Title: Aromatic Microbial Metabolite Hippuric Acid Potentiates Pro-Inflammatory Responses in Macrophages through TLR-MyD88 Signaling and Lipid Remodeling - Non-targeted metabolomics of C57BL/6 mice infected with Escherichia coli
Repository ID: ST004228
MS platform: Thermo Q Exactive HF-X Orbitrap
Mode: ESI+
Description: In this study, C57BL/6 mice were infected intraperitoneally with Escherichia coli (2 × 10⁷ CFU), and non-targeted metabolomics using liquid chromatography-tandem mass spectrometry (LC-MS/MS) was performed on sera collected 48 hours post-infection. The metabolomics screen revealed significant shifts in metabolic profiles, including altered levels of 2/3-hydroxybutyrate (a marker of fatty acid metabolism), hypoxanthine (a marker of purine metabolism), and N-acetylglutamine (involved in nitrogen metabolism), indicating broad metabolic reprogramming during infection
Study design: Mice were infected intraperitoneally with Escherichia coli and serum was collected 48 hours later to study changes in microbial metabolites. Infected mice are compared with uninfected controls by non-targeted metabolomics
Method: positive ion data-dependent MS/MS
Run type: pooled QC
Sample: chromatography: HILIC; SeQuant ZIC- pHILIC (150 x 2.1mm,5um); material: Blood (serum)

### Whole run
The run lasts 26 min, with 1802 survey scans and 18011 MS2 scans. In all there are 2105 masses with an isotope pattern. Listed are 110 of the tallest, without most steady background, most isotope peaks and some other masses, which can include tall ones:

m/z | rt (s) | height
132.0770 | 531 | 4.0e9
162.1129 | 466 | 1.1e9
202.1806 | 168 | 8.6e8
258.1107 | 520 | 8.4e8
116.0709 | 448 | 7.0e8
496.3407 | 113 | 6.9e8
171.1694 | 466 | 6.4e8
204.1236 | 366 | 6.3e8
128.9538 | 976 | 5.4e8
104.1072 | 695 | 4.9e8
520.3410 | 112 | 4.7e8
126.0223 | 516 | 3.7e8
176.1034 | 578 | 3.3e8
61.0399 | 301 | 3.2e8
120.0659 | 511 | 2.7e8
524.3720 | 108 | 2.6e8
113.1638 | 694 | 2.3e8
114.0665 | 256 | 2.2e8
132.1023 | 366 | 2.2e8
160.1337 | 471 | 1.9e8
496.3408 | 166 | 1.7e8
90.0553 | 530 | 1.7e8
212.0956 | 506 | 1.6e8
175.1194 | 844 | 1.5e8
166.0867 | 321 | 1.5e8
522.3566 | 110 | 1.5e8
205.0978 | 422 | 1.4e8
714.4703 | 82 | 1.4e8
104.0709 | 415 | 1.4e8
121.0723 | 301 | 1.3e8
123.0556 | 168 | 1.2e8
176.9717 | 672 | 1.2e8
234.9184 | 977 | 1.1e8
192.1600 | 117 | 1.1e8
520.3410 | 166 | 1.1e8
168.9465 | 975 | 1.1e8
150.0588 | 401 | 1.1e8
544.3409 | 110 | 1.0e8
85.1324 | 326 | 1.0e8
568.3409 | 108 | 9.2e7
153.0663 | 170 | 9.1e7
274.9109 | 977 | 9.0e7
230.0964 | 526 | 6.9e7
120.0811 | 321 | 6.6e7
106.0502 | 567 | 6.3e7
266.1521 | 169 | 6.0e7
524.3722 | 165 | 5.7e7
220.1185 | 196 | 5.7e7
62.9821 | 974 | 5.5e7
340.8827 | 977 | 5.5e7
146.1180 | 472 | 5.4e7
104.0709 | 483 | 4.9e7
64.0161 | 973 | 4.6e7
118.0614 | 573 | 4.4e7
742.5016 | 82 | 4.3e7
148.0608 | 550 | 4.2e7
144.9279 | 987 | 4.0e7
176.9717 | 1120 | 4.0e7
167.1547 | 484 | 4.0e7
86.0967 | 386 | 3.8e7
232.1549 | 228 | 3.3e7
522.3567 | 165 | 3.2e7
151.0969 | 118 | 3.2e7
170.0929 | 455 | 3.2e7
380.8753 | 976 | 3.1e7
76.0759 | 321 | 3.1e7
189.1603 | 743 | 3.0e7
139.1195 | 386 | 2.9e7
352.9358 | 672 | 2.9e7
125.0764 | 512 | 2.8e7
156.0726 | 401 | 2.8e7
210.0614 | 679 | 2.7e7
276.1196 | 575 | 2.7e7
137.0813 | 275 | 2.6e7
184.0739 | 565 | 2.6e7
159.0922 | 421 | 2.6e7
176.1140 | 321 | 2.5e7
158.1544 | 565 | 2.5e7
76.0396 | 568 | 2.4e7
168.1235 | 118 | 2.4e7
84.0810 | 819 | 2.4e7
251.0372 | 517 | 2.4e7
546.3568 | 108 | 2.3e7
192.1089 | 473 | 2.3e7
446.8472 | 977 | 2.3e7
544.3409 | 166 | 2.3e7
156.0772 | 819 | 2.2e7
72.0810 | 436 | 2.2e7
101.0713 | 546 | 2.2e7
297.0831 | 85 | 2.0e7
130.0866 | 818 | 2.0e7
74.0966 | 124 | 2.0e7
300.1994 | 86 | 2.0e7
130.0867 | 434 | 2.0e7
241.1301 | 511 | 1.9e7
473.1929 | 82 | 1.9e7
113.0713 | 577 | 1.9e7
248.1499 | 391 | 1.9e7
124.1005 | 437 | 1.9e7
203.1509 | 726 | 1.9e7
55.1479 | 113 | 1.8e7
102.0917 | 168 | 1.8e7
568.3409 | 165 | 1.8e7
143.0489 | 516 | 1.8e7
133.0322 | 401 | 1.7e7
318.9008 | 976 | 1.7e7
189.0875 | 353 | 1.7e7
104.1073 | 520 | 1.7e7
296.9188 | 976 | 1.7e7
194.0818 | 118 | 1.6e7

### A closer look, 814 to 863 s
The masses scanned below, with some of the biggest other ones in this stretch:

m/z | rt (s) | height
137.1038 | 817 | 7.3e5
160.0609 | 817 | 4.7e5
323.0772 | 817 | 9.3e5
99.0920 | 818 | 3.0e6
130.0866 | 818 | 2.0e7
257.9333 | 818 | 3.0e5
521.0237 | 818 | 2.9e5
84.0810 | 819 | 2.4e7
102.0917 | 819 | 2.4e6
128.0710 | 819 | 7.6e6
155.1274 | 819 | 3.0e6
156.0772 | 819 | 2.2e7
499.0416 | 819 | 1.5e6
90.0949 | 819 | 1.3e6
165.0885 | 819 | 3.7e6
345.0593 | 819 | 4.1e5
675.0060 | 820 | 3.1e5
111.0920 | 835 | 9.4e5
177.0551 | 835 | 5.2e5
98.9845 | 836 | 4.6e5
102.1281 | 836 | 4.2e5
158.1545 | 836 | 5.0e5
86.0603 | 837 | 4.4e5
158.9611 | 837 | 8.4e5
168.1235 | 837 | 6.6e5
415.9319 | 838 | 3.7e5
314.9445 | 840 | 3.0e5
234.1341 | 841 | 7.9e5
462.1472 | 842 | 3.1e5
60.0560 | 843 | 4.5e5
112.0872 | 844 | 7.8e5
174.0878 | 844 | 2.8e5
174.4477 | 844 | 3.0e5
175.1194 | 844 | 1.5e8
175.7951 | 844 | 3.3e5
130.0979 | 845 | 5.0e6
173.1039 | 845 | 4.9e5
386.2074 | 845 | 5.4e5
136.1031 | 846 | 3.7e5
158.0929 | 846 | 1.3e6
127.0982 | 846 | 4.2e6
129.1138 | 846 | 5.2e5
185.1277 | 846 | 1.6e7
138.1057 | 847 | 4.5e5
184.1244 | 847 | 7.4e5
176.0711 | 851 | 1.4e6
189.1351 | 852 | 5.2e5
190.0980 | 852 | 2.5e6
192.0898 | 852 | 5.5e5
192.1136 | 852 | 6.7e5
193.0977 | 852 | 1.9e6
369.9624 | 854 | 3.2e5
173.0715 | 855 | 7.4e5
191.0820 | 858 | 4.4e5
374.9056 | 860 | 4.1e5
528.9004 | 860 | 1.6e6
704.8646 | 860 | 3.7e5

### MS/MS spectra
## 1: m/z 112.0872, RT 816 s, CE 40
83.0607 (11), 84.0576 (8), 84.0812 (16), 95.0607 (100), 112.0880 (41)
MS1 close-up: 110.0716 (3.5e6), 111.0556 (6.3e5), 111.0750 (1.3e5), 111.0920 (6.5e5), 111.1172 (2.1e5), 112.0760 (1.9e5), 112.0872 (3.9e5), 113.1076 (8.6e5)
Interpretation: Composition C5H10N3+; not identified further. May be an in-source fragment.
Peak assignments:
112.0880: precursor
95.0607: C5H7N2+
83.0607: C4H7N2+

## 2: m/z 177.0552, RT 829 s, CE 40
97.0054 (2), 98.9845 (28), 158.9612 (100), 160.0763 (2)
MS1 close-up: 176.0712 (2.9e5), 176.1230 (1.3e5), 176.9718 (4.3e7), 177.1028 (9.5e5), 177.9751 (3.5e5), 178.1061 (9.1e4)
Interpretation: Probably not a sample metabolite as such: calcium adduct ion, CaC4H13N2O3+. The spectrum may be mixed.

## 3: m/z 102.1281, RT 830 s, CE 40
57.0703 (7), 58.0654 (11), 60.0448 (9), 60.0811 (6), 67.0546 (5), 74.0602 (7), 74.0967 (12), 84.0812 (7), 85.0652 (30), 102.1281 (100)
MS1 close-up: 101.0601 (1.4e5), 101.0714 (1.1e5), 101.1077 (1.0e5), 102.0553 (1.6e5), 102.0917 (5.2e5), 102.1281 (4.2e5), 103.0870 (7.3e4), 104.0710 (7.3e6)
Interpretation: Composition C6H16N+; not identified further. The spectrum may be mixed.

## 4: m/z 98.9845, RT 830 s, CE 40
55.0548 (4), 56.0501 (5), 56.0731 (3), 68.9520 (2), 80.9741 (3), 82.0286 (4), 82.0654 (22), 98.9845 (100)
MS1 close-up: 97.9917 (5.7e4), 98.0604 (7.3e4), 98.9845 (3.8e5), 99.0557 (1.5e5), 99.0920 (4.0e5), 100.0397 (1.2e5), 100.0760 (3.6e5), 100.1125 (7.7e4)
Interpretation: No formula scored well. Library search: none. The spectrum may be mixed.

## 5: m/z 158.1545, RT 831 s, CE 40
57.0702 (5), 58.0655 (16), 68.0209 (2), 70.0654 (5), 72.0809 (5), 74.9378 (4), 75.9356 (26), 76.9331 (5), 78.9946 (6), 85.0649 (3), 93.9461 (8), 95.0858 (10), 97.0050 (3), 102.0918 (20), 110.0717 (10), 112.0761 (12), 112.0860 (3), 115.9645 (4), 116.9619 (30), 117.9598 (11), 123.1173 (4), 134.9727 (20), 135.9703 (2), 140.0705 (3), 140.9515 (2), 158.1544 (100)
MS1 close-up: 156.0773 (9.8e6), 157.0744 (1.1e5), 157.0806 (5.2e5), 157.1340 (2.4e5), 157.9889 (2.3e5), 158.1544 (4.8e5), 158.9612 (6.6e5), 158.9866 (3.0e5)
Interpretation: Tentative composition C9H20NO+. The spectrum may be mixed.

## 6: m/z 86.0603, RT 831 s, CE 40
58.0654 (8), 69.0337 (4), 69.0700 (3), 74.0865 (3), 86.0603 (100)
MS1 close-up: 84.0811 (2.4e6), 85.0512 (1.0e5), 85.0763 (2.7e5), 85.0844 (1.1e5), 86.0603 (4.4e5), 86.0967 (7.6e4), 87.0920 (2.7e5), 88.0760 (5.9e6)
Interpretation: Likely formula C4H7NO ([M+H]+, ion C4H8NO+).
Peak assignments:
86.0603: precursor
69.0337: C4H5O+
58.0654: C3H8N+

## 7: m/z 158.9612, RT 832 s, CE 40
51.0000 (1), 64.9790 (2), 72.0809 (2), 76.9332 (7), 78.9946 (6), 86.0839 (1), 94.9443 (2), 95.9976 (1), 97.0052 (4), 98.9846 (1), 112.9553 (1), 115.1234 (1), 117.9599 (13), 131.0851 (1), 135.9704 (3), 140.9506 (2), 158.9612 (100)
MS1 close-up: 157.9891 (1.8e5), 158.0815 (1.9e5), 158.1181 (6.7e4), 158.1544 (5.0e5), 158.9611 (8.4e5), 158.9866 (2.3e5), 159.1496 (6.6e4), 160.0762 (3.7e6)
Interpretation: Composition CH5O5P2+; not identified further. This ion alone may not settle the call.

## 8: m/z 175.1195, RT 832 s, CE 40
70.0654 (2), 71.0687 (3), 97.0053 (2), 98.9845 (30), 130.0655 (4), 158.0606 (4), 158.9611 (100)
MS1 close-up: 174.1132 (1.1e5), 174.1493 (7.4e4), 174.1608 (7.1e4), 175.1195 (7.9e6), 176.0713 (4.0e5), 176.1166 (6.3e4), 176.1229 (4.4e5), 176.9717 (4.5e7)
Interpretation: Composition C6H15N4O2+; not identified further. A better scan would help confirm this. Some main peaks are unassigned, so the spectrum may be mixed.

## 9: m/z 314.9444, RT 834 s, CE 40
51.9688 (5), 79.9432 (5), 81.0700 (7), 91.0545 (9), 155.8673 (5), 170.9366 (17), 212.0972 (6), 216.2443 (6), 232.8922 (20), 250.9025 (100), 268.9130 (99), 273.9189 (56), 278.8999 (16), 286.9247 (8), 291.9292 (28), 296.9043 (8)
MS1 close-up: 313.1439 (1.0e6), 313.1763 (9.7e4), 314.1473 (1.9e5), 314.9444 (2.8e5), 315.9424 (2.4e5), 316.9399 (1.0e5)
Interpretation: Reads as inorganic or metal-containing ion.

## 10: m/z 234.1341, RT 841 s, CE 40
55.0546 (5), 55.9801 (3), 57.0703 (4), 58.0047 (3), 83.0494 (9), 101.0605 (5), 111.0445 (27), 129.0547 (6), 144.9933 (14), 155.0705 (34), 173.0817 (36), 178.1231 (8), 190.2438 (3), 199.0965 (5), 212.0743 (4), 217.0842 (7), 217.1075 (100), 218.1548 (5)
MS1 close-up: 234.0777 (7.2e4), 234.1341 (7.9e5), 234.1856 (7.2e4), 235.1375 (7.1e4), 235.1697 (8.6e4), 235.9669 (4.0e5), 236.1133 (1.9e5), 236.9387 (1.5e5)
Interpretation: Composition C10H20NO5+; not identified further.
Peak assignments:
217.1075: C10H17O5+
199.0965: C10H15O4+
173.0817: C8H13O4+
155.0705: C8H11O3+
129.0547: C6H9O3+
111.0445: C6H7O2+
101.0605: C5H9O2+
83.0494: C5H7O+
57.0703: C4H9+
55.0546: C4H7+

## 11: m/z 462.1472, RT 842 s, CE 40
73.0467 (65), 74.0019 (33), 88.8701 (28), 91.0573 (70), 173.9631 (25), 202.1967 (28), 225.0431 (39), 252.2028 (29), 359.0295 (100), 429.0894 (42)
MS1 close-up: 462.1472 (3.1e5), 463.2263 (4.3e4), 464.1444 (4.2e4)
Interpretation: Reads as siloxane background ion.

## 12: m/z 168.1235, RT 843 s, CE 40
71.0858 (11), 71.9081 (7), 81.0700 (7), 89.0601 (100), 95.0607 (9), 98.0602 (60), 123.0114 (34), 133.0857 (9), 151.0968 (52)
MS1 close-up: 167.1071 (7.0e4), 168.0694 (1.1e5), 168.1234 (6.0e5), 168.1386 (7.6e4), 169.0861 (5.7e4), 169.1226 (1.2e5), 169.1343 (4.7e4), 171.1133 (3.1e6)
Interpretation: Composition C6H18NO4+; not identified further. Class: Organooxygen compounds.
Peak assignments:
151.0968: C6H15O4+
133.0857: C6H13O3+
89.0601: C4H9O2+
71.0858: C5H11+

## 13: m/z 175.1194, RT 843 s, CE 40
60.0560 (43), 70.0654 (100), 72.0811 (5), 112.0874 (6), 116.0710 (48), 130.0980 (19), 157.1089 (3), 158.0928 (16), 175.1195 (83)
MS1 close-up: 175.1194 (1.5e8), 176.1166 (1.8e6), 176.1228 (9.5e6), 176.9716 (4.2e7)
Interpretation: Arginine, C6H14N4O2, [M+H]+, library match (level 2). SMILES N=C(N)NCCCC(N)C(=O)O. Compound class: Organic acids and derivatives > Carboxylic acids and derivatives.
Peak assignments:
175.1195: precursor
158.0928: C6H12N3O2+
157.1089: C6H13N4O+
130.0980: C5H12N3O+
116.0710: C5H10NO2+
112.0874: C5H10N3+
72.0811: C4H10N+
70.0654: C4H8N+

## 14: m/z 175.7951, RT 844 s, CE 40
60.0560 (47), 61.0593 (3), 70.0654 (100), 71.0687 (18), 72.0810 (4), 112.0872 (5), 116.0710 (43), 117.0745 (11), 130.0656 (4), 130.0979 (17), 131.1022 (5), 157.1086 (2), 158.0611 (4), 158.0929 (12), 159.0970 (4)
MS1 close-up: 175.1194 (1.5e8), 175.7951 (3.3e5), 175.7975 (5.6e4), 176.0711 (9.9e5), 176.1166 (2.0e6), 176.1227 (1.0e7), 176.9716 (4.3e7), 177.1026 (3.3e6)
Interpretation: No formula scored well. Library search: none. The spectrum may be mixed.

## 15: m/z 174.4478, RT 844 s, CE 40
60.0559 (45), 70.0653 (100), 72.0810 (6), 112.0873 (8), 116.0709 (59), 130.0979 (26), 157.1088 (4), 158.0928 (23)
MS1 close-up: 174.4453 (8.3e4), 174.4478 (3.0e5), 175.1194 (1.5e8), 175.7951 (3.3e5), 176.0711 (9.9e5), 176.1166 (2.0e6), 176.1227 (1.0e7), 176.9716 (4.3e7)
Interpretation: No formula scored well. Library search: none. The spectrum may be mixed.

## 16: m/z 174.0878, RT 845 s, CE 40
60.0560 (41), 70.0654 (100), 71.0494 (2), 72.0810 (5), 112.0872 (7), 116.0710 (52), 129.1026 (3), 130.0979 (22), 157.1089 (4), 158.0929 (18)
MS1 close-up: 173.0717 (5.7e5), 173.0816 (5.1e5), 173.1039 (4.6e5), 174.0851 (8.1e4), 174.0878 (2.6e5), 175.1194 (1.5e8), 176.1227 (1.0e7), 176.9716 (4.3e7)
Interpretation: Tentative composition C6H12N3O3+. The spectrum may be mixed.
Chance of each structure for C6H11N3O3 [M+H]+:
2-oxoarginine, N=C(N)NCCCC(=O)C(=O)O: 30%
none of these: 70%
Peak assignments:
130.0979: C5H12N3O+
116.0710: C5H10NO2+
112.0872: C5H10N3+
72.0810: C4H10N+
70.0654: C4H8N+

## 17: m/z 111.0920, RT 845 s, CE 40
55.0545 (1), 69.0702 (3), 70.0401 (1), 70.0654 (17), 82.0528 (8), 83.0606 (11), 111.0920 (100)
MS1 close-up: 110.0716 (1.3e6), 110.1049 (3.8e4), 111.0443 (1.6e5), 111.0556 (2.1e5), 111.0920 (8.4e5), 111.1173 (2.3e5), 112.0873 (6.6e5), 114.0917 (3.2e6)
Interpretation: Composition C6H11N2+; not identified further.
Peak assignments:
111.0920: precursor
83.0606: C4H7N2+
70.0654: C4H8N+
69.0702: C5H9+
55.0545: C4H7+

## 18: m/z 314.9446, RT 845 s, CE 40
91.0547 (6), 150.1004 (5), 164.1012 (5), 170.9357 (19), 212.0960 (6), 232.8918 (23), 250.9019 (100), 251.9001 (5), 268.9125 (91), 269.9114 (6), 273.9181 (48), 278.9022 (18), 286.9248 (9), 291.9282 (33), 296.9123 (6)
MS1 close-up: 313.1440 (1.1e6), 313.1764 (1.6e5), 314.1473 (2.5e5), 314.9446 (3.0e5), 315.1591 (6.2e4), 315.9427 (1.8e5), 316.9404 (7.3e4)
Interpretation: Reads as inorganic or metal-containing ion.

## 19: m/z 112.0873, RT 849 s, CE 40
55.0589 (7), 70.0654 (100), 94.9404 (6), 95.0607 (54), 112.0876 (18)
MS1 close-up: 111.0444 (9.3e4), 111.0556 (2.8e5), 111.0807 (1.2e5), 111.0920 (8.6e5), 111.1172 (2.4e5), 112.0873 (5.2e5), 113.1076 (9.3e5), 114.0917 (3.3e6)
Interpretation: Likely formula C5H9N3 ([M+H]+, ion C5H10N3+).
Chance of each structure for C5H9N3 [M+H]+:
Betazole, NCCc1ccn[nH]1: 19%
none of these: 81%
Peak assignments:
112.0876: precursor
95.0607: C5H7N2+
70.0654: C4H8N+

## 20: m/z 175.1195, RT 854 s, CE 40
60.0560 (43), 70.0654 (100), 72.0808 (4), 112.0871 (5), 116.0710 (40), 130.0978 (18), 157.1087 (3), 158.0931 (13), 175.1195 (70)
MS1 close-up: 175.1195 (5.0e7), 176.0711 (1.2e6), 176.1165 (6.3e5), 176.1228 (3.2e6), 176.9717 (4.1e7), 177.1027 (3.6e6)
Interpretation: Neutral formula C6H14N4O2 ([M+H]+); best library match Arginine, SMILES O=C(O)C(N)CCCNC(=N)N. (Organic acids and derivatives > Carboxylic acids and derivatives).
Peak assignments:
175.1195: precursor
158.0931: C6H12N3O2+
130.0978: C5H12N3O+
116.0710: C5H10NO2+
112.0871: C5H10N3+
72.0808: C4H10N+
70.0654: C4H8N+

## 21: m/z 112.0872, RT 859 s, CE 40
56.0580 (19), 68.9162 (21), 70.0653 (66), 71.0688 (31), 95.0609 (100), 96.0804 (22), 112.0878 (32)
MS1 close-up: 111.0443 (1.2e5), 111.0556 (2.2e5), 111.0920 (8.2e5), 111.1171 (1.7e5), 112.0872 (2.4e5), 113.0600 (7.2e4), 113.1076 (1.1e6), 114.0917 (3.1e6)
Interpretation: Losses from the precursor: NH3 to 95.0609. By mass alone: 95.0609 C5H7N2+, 70.0653 C4H8N+. Possible markers: 70.0653 (proline immonium). No formula scored well. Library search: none.

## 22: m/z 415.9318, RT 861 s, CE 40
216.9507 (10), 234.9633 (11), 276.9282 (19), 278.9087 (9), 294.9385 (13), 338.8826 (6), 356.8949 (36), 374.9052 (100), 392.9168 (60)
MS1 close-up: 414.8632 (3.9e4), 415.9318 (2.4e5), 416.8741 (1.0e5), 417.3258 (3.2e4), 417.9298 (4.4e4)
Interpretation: Reads as inorganic or metal-containing ion.

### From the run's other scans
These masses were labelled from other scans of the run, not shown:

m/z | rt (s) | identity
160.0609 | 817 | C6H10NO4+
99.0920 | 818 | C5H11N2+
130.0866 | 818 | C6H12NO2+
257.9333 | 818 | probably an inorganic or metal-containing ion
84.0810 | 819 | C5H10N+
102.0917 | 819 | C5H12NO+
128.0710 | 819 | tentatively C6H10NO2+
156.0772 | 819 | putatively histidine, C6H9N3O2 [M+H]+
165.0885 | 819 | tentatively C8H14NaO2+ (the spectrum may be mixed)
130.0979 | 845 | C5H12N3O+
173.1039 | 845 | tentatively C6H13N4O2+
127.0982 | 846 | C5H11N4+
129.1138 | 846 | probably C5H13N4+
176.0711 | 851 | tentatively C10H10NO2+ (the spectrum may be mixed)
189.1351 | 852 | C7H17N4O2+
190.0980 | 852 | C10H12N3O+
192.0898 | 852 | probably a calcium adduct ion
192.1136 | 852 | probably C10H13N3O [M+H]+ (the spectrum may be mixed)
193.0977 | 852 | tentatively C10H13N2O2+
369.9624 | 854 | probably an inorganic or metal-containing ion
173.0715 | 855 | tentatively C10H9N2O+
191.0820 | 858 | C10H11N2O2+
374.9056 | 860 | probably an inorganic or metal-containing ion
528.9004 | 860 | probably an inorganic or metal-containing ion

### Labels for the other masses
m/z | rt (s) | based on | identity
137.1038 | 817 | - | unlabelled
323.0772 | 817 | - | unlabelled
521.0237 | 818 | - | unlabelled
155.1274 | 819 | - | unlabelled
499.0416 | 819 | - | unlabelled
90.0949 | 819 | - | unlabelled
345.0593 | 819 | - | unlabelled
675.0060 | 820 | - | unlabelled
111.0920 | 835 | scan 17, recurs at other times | C6H11N2+ (perhaps background, or a peak's tail)
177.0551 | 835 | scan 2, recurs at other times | probably a calcium adduct ion (perhaps background, or a peak's tail)
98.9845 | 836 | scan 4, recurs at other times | unlabelled (perhaps background, or a peak's tail)
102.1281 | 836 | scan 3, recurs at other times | probably C6H16N+ (the spectrum may be mixed) (perhaps background, or a peak's tail)
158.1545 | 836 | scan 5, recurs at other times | tentatively C9H20NO+ (the spectrum may be mixed) (perhaps background, or a peak's tail)
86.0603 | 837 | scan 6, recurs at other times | probably C4H7NO [M+H]+ (perhaps background, or a peak's tail)
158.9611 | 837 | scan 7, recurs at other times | probably CH5O5P2+ (perhaps background, or a peak's tail)
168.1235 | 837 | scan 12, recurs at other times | C6H18NO4+ (perhaps background, or a peak's tail)
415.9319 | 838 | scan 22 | probably an inorganic or metal-containing ion
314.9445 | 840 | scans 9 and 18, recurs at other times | probably an inorganic or metal-containing ion (perhaps background, or a peak's tail)
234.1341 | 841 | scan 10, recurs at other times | C10H20NO5+ (perhaps background, or a peak's tail)
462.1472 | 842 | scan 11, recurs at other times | probably a siloxane background ion (perhaps background, or a peak's tail)
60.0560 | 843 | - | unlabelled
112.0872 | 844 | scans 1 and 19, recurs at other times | probably C5H9N3 [M+H]+ (perhaps background, or a peak's tail)
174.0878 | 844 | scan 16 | tentatively C6H12N3O3+ (the spectrum may be mixed)
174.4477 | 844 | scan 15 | unlabelled
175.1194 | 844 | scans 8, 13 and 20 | putatively Arginine, C6H14N4O2 [M+H]+
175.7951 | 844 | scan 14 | unlabelled
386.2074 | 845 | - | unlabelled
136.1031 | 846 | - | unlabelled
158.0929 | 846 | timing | probably [M+H-NH3]+ of the molecule that gives 175.1194 (putatively Arginine)
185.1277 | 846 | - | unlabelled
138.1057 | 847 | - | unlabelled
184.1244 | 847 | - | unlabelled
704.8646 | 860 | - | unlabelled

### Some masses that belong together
- At 844 s, 2 masses probably come from one molecule, putatively Arginine (C6H14N4O2): 175.1194 [M+H]+ and 158.0929 [M+H-NH3]+.